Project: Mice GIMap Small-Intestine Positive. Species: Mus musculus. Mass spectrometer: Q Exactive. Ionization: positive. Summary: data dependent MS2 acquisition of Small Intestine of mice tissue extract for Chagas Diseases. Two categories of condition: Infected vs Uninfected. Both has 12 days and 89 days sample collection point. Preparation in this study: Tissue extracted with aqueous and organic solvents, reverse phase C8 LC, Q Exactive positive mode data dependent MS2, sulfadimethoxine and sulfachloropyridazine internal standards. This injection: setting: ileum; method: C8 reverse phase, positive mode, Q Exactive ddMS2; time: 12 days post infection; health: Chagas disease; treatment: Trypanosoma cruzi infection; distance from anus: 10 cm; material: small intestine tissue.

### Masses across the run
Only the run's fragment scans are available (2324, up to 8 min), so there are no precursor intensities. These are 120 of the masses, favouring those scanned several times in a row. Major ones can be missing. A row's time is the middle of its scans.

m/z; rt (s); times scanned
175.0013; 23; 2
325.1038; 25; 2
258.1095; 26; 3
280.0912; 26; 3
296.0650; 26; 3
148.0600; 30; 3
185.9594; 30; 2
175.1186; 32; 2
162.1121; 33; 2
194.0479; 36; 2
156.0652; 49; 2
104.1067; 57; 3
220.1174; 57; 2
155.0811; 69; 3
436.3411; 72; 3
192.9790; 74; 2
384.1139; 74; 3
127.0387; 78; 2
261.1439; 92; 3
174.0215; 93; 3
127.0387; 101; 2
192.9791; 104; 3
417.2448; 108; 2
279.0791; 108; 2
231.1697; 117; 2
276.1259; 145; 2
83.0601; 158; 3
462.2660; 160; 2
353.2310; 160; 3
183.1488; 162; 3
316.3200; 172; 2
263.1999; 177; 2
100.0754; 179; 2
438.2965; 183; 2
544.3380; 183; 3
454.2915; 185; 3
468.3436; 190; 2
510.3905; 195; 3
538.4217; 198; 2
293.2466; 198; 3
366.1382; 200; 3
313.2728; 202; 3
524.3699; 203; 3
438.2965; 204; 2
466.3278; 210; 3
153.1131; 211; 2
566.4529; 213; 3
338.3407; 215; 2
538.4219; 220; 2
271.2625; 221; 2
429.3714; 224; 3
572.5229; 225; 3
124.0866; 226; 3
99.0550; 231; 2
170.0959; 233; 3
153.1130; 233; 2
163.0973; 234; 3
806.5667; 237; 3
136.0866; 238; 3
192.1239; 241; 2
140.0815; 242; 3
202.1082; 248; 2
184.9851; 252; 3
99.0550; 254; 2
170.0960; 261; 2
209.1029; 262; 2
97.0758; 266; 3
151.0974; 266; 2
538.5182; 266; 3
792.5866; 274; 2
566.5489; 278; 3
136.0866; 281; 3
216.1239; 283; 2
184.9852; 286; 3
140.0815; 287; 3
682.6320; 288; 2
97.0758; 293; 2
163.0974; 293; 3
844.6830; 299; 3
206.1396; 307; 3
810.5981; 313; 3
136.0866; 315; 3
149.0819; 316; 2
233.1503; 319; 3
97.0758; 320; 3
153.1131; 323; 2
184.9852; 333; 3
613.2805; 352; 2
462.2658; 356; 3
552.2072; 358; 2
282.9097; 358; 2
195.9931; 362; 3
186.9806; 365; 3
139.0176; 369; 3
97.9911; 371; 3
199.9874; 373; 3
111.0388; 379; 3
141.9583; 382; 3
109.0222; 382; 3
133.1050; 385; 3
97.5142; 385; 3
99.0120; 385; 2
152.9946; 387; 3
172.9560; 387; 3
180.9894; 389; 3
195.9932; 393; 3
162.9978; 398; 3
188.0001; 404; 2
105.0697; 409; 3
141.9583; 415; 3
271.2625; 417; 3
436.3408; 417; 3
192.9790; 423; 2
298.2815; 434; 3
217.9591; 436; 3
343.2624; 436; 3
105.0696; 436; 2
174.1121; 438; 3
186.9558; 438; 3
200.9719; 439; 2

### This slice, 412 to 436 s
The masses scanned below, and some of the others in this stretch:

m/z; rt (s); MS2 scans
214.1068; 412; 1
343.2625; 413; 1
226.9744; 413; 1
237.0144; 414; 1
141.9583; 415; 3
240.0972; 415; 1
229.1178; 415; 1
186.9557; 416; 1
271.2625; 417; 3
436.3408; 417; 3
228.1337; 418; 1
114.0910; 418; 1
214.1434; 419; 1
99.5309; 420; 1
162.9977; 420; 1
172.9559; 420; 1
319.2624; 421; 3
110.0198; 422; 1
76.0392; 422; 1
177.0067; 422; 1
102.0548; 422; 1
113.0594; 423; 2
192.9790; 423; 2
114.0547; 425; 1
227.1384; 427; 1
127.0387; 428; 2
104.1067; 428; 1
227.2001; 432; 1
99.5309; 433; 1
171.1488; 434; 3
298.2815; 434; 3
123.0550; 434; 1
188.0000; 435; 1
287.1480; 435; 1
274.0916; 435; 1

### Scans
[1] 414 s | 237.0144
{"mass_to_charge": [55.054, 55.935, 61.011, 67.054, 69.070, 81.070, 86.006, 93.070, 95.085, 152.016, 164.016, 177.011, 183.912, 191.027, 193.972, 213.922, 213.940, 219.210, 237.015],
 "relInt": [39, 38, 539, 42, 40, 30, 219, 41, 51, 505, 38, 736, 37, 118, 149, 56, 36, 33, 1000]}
Tentatively 2-(4,5-dihydro-1,3-thiazol-2-yl)-1,3-benzothiazol-6-ol, Oc1ccc2nc(C3=NCCS3)sc2c1 (C10H8N2OS2, [M+H]+). Confidence 0.52.
Chance of each structure for C10H8N2OS2 [M+H]+: 2-(4,5-dihydro-1,3-thiazol-2-yl)-1,3-benzothiazol-6-ol, Oc1ccc2nc(C3=NCCS3)sc2c1: 0.52; 2-(4,5-dihydro-1,3-thiazol-2-yl)-1,2-benzothiazol-3-one, O=c1c2ccccc2sn1C1=NCCS1: 0.04; 2-(4,5-dihydro-1,3-thiazol-2-yl)-1,3-benzothiazol-4-ol, Oc1cccc2sc(C3=NCCS3)nc12: 0.04; other: 0.40
Peak assignments: 237.015: precursor; 191.027: C9H7N2OS+ loss of CH2S; 177.011: C8H5N2OS+ loss of C2H4S; 164.016: C8H6NOS+ loss of C2H3NS; 152.016: C7H6NOS+ loss of C3H3NS; 86.006: C3H4NS+; 61.011: C2H5S+

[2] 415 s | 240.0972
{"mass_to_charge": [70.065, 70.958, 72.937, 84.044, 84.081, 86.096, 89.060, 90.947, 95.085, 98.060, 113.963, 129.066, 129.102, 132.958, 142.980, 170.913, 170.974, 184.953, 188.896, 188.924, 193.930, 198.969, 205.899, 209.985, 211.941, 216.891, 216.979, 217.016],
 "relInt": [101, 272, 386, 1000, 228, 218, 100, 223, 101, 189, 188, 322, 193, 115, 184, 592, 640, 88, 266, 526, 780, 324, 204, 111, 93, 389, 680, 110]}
Best ion formula, uncertain: C10H14N3O4+. The call may need more than this one scan. Much of the strong signal is not assigned to this ion.

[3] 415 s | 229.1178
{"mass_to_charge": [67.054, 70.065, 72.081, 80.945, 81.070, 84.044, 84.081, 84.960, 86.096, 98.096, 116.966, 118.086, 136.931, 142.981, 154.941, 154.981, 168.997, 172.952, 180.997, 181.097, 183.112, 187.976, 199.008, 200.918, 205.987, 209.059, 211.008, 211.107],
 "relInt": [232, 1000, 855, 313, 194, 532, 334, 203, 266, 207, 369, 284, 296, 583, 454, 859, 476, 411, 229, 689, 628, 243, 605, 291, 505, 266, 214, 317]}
Composition C10H17N2O4+; not identified further. This scan alone may not settle the call.

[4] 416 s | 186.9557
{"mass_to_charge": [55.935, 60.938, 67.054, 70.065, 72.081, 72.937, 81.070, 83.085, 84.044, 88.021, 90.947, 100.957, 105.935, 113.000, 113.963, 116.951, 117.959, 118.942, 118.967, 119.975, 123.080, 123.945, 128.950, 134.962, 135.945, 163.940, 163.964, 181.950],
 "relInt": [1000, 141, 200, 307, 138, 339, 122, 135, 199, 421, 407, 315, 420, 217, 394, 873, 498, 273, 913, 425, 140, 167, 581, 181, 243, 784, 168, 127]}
Likely inorganic or metal-containing ion. Confidence 0.80.

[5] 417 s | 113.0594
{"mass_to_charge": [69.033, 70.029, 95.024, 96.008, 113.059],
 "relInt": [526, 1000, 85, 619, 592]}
Composition C6H9O2+; not identified further.

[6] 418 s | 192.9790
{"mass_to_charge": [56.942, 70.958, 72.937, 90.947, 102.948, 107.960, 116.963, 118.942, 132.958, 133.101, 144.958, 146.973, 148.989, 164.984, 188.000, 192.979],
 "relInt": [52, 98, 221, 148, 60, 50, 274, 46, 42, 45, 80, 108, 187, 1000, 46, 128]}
Likely iron adduct ion: FeC4H9O5+. Confidence 0.93.

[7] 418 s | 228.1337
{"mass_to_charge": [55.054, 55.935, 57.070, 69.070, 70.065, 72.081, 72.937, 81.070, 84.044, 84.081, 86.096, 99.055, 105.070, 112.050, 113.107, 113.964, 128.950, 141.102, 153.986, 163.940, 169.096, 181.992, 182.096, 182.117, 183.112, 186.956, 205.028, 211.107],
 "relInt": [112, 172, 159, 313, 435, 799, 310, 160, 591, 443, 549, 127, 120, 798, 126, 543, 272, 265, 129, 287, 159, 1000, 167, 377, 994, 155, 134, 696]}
Composition C10H18N3O3+; not identified further. Confidence 0.99.
Chance of each structure for C10H17N3O3 [M+H]+: Cordycedipeptide A, CCC(C)C1NC(=O)C(CC(N)=O)NC1=O: 0.10; CC(C)C1NC(=O)C(CCC(N)=O)NC1=O (in silico): 0.09; CC(C)CC1NC(=O)C(CC(N)=O)NC1=O: 0.07; other: 0.74
Peak assignments: 211.107: C10H15N2O3+ loss of NH3; 183.112: C9H15N2O2+ loss of CH3NO; 169.096: C8H13N2O2+ loss of C2H5NO; 141.102: C7H13N2O+ loss of C3H5NO2; 113.107: C6H13N2+; 112.050: C4H6N3O+; 105.070: C8H9+; 99.055: C4H7N2O+; 86.096: C5H12N+; 84.081: C5H10N+; 84.044: C4H6NO+; 81.070: C6H9+; 72.081: C4H10N+; 70.065: C4H8N+; 69.070: C5H9+; 57.070: C4H9+; 55.054: C4H7+

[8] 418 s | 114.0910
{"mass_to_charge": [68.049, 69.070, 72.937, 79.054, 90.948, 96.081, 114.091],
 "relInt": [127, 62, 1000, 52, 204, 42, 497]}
Best ion formula, uncertain: C6H12NO+. May be an in-source fragment.

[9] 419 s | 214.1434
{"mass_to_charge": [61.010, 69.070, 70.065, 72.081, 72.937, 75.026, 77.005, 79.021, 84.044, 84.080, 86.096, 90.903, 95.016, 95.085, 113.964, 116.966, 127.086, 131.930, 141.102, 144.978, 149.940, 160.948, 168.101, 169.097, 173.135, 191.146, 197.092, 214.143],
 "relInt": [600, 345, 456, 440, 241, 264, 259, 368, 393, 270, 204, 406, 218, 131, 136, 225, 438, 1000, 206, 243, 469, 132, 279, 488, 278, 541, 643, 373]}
Best ion formula, uncertain: C11H20NO3+. Another ion of the same compound would help confirm this. Much of the strong signal is not assigned to this ion.

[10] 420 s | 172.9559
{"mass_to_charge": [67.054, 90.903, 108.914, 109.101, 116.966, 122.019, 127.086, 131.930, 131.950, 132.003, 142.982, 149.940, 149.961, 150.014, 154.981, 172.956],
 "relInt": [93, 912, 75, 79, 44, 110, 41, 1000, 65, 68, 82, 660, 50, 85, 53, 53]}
Likely inorganic or metal-containing ion. Confidence 0.80.

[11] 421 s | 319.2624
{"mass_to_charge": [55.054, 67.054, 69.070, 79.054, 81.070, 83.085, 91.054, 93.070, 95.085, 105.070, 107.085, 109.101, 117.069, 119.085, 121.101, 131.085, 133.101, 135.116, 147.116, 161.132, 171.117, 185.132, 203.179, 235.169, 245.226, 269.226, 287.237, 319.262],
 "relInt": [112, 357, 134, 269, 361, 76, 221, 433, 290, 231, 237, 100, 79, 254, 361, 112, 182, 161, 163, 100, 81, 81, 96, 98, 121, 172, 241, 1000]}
A weak lead: FA 20:3;O methyl ester, C21H36O3, [M+H-H2O]+. Confidence 0.74.
Peak assignments: 319.262: precursor; 287.237: C20H31O+ loss of CH4O; 269.226: C20H29+; 245.226: C18H29+ loss of C3H6O2; 235.169: C15H23O2+ loss of C6H12; 203.179: C15H23+; 171.117: C13H15+; 161.132: C12H17+; 147.116: C11H15+; 135.116: C10H15+; 133.101: C10H13+; 131.085: C10H11+; 121.101: C9H13+; 119.085: C9H11+; 117.069: C9H9+; 109.101: C8H13+; 107.085: C8H11+; 105.070: C8H9+; 95.085: C7H11+; 93.070: C7H9+; 91.054: C7H7+; 83.085: C6H11+; 81.070: C6H9+; 79.054: C6H7+; 69.070: C5H9+; 67.054: C5H7+; 55.054: C4H7+

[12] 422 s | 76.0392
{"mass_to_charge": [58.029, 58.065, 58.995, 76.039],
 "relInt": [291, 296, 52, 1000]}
Ion C2H6NO2+, likely [M+H]+ of C2H5NO2; structure open.

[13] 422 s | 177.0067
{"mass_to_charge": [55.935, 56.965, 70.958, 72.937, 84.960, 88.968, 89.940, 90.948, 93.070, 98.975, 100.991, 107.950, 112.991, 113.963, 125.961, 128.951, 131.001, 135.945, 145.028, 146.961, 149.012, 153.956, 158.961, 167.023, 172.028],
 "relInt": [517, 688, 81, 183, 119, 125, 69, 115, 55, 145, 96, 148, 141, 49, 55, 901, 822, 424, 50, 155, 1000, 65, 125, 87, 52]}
Likely inorganic or metal-containing ion. Confidence 0.80.

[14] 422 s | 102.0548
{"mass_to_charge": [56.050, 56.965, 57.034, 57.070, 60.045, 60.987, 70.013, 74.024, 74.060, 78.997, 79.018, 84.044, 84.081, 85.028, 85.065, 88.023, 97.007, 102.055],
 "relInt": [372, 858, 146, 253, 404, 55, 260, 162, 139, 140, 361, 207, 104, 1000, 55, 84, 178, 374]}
Best ion formula, uncertain: C4H8NO2+. Confidence 0.67.
Chance of each structure for C4H7NO2 [M+H]+: Homoserine lactone, NC1CCOC1=O: 0.08; Acetoacetamide, CC(=O)CC(N)=O: 0.04; other: 0.88
Peak assignments: 102.055: precursor; 85.028: C4H5O2+ loss of NH3; 84.044: C4H6NO+ loss of H2O; 74.060: C3H8NO+ loss of CO; 74.024: C2H4NO2+ loss of C2H4; 60.045: C2H6NO+ loss of C2H2O; 57.034: C3H5O+ loss of CH3NO; 56.050: C3H6N+ loss of CH2O2

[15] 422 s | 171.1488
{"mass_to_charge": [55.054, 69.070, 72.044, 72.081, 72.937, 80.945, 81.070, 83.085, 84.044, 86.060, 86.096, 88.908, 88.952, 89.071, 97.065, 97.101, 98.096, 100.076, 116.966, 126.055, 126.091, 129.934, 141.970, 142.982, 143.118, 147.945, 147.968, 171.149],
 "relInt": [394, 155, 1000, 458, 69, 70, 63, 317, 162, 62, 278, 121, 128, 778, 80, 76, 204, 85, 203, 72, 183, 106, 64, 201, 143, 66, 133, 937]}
Ion C9H19N2O+, likely [M+H]+ of C9H18N2O; structure open. Confidence 0.83.
Chance of each structure for C9H18N2O [M+H]+: 3-Cyclohexyl-1,1-dimethylurea, CN(C)C(=O)NC1CCCCC1: 0.20; other: 0.80
Peak assignments: 171.149: precursor; 143.118: C7H15N2O+ loss of C2H4; 126.091: C7H12NO+ loss of C2H7N; 100.076: C5H10NO+ loss of C4H9N; 98.096: C6H12N+ loss of C3H7NO; 97.101: C7H13+ loss of C2H6N2O; 97.065: C6H9O+ loss of C3H10N2; 89.071: C3H9N2O+ loss of C6H10; 86.096: C5H12N+ loss of C4H7NO; 86.060: C4H8NO+ loss of C5H11N; 84.044: C4H6NO+ loss of C5H13N; 83.085: C6H11+ loss of C3H8N2O; 81.070: C6H9+ loss of C3H10N2O; 72.081: C4H10N+ loss of C5H9NO; 72.044: C3H6NO+ loss of C6H13N; 69.070: C5H9+; 55.054: C4H7+

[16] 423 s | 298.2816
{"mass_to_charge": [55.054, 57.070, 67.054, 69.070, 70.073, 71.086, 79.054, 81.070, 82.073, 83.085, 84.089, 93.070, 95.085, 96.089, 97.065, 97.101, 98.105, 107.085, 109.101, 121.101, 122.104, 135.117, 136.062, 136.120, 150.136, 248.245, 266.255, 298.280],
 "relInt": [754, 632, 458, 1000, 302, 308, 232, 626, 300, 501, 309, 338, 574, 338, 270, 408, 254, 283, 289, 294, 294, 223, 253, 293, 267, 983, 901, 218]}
A weak lead: FA 18:1 methyl ester, C19H36O2, [M+H]+. What was isolated is the M+1 isotope of that ion. Confidence 0.56.

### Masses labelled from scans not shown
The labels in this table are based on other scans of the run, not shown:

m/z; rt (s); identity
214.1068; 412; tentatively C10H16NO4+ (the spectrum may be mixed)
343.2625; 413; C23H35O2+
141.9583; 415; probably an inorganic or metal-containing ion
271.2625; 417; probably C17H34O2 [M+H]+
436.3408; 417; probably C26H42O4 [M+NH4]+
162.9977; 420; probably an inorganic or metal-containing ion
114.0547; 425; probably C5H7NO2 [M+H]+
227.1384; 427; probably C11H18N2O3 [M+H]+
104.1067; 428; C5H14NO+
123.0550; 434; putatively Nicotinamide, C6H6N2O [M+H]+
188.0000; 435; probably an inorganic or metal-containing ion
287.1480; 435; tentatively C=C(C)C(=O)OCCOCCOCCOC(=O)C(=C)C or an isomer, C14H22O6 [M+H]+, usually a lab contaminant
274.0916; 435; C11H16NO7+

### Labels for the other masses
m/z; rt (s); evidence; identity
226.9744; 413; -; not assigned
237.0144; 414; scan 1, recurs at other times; tentatively 2-(4,5-dihydro-1,3-thiazol-2-yl)-1,3-benzothiazol-6-ol, C10H8N2OS2 [M+H]+ (perhaps background, or a peak's tail)
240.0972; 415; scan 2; tentatively C10H14N3O4+ (the spectrum may be mixed)
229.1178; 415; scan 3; probably C10H17N2O4+
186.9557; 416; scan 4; probably an inorganic or metal-containing ion
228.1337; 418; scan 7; C10H18N3O3+
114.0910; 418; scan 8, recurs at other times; tentatively C6H12NO+ (perhaps background, or a peak's tail)
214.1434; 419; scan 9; tentatively C11H20NO3+ (the spectrum may be mixed)
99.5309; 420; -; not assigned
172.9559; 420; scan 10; probably an inorganic or metal-containing ion
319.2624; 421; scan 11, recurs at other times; tentatively FA 20:3;O methyl ester, C21H36O3 [M+H-H2O]+ (perhaps background, or a peak's tail)
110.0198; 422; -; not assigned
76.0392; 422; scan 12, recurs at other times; probably C2H5NO2 [M+H]+ (perhaps background, or a peak's tail)
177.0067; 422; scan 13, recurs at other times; probably an inorganic or metal-containing ion (perhaps background, or a peak's tail)
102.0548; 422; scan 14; tentatively C4H8NO2+
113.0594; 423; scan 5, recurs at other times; probably C6H9O2+ (perhaps background, or a peak's tail)
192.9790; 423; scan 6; probably an iron adduct ion
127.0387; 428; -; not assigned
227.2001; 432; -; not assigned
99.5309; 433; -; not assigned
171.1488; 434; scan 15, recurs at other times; probably C9H18N2O [M+H]+ (perhaps background, or a peak's tail)
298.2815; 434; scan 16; perhaps an isotope peak of C19H37O2+